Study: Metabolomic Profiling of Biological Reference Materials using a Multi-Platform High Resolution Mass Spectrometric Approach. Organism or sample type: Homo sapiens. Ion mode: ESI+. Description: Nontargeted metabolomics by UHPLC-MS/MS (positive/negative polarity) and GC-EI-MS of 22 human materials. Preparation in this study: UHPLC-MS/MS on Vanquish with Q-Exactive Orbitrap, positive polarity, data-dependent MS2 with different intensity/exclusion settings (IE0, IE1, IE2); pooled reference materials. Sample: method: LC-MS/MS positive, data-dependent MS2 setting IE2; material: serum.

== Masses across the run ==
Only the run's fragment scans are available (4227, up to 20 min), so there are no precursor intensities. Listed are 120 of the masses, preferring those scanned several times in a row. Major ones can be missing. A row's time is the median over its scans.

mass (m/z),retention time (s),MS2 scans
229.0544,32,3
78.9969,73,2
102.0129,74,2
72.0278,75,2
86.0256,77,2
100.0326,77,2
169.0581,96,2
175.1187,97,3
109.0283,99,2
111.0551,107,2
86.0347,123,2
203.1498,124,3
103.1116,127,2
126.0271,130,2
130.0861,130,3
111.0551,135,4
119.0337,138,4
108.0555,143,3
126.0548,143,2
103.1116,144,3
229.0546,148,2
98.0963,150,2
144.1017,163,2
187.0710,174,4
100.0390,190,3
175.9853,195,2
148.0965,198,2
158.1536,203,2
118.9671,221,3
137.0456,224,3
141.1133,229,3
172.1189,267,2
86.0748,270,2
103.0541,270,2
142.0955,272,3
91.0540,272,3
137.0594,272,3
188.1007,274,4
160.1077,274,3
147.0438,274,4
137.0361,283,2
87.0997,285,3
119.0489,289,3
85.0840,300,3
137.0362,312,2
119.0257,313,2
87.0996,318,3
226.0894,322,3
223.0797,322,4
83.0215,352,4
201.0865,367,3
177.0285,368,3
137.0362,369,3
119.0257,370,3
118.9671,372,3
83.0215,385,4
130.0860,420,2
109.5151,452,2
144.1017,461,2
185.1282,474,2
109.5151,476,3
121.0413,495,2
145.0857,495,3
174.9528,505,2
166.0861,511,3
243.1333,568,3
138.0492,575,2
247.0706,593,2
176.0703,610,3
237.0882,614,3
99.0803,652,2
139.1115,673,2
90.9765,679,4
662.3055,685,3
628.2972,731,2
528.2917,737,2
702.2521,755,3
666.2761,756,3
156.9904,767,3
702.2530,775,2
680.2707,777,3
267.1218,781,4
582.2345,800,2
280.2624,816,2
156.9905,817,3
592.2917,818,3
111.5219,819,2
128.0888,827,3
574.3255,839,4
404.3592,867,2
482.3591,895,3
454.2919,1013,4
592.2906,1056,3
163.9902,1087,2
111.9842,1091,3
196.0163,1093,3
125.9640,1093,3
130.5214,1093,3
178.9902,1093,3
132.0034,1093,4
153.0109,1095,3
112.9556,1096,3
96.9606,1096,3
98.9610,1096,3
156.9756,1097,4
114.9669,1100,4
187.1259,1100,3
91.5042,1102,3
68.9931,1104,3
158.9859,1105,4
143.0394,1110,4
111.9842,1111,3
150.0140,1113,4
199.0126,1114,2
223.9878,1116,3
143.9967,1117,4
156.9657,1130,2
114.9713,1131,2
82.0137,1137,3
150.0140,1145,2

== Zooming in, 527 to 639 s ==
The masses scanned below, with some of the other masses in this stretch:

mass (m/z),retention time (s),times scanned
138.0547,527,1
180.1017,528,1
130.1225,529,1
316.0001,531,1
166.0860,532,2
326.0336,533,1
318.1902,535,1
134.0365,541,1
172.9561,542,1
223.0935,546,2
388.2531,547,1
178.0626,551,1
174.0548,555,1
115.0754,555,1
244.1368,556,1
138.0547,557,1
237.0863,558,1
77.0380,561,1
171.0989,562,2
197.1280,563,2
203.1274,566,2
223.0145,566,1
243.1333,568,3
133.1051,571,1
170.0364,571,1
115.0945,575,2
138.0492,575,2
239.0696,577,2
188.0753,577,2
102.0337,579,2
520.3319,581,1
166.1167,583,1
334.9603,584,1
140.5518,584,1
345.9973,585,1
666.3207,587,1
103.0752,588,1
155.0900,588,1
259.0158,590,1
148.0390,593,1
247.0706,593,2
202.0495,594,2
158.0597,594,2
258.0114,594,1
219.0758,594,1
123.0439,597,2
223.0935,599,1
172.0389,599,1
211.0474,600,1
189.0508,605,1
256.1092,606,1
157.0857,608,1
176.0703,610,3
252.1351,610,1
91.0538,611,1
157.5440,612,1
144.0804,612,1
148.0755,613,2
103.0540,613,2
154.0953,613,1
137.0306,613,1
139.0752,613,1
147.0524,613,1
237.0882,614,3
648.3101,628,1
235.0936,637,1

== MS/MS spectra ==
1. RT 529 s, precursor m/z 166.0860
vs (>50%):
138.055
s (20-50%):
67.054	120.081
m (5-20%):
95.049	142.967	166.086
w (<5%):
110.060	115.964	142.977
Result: [M+H]+ of C9H11NO2; a weak lead is benzocaine, CCOC(=O)c1ccc(N)cc1 or something close to it. (p = 0.64).
Peaks:
- 67.054 C5H7+ (loss of C4H5NO2)
- 95.049 C6H7O+ (loss of C3H5NO)
- 120.081 C8H10N+ (loss of CH2O2)
- 138.055 C7H8NO2+ (loss of C2H4)
- 166.086 C9H12NO2+ precursor
Chance of each structure for C9H11NO2 [M+H]+:
- benzocaine, CCOC(=O)c1ccc(N)cc1 (32%)
- Ethyl 3-aminobenzoate, CCOC(=O)c1cccc(N)c1 (10%)
- none of these (58%)

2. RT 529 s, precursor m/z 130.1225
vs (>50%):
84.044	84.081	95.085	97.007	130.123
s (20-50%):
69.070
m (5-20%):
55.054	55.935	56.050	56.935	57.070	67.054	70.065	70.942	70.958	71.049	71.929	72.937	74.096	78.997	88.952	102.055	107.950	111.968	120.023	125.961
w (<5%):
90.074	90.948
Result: Composition C7H16NO+; not identified further.

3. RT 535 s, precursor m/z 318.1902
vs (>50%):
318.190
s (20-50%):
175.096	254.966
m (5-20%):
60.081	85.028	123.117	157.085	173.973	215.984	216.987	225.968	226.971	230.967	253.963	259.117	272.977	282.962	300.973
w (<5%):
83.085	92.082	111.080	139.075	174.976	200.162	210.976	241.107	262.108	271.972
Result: A weak lead: CAR 8:1;O2, C15H27NO6, [M+H]+.

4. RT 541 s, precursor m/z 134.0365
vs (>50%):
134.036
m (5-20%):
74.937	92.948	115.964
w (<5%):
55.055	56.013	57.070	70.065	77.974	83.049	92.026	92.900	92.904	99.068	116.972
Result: Ion formula probably C6H9KN+. This ion alone may not settle the call.

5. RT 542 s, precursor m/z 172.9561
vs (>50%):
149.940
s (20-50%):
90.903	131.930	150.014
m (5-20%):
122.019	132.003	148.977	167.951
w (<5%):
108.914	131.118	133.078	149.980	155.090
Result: Reads as inorganic or metal-containing ion. (p = 0.80)

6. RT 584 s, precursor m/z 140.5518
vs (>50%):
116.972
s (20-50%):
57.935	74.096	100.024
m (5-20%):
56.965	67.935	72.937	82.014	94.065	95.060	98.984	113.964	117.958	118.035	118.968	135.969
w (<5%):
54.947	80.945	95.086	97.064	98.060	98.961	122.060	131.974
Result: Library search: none. No formula scored well.

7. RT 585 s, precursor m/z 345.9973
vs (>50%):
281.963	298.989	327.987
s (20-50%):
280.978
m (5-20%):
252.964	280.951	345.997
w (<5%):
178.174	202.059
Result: Reads as inorganic or metal-containing ion. (p = 0.80)

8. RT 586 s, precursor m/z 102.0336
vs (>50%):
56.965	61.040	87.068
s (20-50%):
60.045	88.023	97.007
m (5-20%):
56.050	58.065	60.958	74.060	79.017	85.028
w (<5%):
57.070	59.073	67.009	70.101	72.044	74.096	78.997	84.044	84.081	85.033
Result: Composition C7H4N+; not identified further. This ion alone may not settle the call. Some main peaks are unassigned, so the spectrum may be mixed.

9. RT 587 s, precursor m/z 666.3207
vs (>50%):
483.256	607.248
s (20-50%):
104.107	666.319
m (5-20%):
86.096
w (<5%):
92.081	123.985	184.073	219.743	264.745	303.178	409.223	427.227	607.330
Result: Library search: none. No formula scored well. Losses from the precursor: C3H9N to 607.248. Fragments with one fitting formula: 104.107 C5H14NO+, 86.096 C5H12N+.

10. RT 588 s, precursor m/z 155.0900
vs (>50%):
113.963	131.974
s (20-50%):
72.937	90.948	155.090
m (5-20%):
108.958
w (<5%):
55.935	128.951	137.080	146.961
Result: Reads as inorganic or metal-containing ion. (p = 0.80)

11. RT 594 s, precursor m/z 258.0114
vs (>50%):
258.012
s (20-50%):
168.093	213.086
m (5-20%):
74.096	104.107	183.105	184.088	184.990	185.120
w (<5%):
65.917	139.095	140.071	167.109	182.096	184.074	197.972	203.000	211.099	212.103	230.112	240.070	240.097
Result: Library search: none. No formula scored well.

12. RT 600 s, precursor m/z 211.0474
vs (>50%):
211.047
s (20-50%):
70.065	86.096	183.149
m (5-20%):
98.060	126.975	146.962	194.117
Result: Composition C10H8N2NaO2+; not identified further. This ion alone may not settle the call.

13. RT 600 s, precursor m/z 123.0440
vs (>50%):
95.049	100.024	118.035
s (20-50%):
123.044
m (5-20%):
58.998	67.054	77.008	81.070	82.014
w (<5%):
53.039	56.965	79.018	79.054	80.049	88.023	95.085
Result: Composition C7H7O2+; not identified further. This scan alone may not settle the call.

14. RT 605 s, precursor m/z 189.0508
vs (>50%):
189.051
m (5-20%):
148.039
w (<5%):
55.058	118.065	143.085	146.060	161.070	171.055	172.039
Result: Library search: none. No formula scored well.

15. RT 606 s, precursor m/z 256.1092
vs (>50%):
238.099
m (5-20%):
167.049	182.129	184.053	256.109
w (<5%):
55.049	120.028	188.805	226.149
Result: Tentatively Radafaxine, CC1NC(C)(C)COC1(O)c1cccc(Cl)c1 (C13H18ClNO2, [M+H]+). (p = 0.57).
Peaks:
- 184.053 C9H11ClNO+ (loss of C4H8O)
- 238.099 C13H17ClNO+ (loss of H2O)
- 256.109 C13H19ClNO2+ precursor
Chance of each structure for C13H18ClNO2 [M+H]+:
- Radafaxine, CC1NC(C)(C)COC1(O)c1cccc(Cl)c1 (57%)
- hydroxybupropion, CC(NC(C)(C)CO)C(=O)c1cccc(Cl)c1 (28%)
- none of these (15%)

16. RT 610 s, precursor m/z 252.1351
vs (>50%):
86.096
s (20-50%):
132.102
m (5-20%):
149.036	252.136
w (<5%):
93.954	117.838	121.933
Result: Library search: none. Tentative formulas, best first: C10H23NO4P+, score 0.49. Fragments with one fitting formula: 132.102 C6H14NO2+, 86.096 C5H12N+.

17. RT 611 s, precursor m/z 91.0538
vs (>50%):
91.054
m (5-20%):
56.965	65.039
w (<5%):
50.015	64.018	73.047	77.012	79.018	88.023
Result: Ion formula probably C7H7+. (p = 0.75).
Peaks:
- 50.015 C4H2+•
- 65.039 C5H5+ (loss of C2H2)
- 91.054 C7H7+ precursor

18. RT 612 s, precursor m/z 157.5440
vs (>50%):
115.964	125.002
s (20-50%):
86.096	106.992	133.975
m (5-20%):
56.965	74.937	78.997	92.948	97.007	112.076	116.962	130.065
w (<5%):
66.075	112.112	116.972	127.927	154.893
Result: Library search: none. No formula scored well.

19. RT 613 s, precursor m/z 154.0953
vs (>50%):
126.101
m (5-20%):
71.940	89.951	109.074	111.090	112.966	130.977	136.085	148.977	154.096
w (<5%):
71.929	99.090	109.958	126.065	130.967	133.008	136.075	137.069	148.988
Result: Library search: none. No formula scored well. Losses from the precursor: CO to 126.101, HNCO to 111.090, CH3NO to 109.074.

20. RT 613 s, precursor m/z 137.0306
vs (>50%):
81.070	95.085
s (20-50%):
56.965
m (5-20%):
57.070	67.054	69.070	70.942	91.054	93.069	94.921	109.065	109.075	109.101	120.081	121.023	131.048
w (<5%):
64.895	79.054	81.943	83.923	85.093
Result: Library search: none. No formula scored well. Fragments with one fitting formula: 91.054 C7H7+.

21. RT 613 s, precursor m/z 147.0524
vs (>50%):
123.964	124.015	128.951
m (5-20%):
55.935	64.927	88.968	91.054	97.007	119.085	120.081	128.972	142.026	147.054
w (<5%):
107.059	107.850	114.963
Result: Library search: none. No formula scored well.

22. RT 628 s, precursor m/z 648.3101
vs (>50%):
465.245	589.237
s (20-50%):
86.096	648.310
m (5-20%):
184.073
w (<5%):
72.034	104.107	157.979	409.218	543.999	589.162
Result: Likely formula C28H52NO12P ([M+Na]+, ion C28H52NNaO12P+). (p = 0.82).
Peaks:
- 86.096 C5H12N+
- 104.107 C5H14NO+
- 409.218 C20H34NaO7+
- 589.237 C25H43NaO12P+ (loss of C3H9N)
- 648.310 C28H52NNaO12P+ precursor

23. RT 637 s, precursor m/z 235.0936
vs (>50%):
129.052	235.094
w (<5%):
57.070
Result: Ion formula probably C11H16NaO4+. This ion alone may not settle the call. (p = 0.57).
Peaks:
- 129.052 C4H10NaO3+
- 235.094 C11H16NaO4+ precursor

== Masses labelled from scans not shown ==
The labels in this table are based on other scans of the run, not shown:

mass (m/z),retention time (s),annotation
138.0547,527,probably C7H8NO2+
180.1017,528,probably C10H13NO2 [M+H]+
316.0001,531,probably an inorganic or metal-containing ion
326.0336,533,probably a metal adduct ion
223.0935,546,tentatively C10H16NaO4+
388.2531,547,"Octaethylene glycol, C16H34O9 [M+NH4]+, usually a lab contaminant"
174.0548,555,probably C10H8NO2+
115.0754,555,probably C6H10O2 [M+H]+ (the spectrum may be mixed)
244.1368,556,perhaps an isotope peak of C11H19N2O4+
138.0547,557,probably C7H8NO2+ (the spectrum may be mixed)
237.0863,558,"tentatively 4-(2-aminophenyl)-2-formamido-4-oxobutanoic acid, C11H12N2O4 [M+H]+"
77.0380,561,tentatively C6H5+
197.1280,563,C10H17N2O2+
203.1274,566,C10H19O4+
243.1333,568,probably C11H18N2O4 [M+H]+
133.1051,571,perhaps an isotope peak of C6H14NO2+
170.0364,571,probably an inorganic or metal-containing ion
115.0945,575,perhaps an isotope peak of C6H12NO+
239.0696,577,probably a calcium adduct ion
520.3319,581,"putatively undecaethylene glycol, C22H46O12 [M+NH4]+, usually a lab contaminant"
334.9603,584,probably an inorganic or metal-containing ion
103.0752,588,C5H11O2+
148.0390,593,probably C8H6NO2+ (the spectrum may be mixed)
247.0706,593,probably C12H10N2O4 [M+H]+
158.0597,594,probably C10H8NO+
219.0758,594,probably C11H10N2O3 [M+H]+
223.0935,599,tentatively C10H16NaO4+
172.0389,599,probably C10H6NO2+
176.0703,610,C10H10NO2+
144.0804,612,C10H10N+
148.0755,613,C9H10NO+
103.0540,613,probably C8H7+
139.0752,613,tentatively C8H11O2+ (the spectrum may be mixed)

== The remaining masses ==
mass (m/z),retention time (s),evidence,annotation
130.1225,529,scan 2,probably C7H16NO+
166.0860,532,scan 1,"tentatively benzocaine or an isomer, C9H11NO2 [M+H]+"
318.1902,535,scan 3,"tentatively CAR 8:1;O2, C15H27NO6 [M+H]+"
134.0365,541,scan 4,tentatively C6H9KN+
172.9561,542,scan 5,probably an inorganic or metal-containing ion
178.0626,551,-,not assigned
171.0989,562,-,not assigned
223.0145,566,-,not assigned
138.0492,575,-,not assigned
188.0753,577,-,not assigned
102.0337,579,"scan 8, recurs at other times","probably C7H4N+ (the spectrum may be mixed) (perhaps background, or a peak's tail)"
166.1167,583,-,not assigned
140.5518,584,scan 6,not assigned
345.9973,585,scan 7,probably an inorganic or metal-containing ion
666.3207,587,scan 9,not assigned
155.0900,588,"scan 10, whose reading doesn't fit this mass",not assigned
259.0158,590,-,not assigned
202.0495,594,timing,probably [M+H-NH3]+ of the molecule that gives 219.0758 (C11H10N2O3)
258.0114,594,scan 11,not assigned
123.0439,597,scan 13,probably C7H7O2+
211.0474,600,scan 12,probably C10H8N2NaO2+
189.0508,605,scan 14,not assigned
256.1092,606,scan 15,"tentatively Radafaxine, C13H18ClNO2 [M+H]+"
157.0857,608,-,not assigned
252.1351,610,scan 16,not assigned
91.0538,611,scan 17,tentatively C7H7+
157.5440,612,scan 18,not assigned
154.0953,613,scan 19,not assigned
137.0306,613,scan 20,not assigned
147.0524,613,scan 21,not assigned
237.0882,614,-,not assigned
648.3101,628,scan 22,probably C28H52NO12P [M+Na]+
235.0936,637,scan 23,tentatively C11H16NaO4+

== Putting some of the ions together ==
- At 594 s, 2 masses probably come from one molecule, C11H10N2O3: 219.0758 [M+H]+ and 202.0495 [M+H-NH3]+.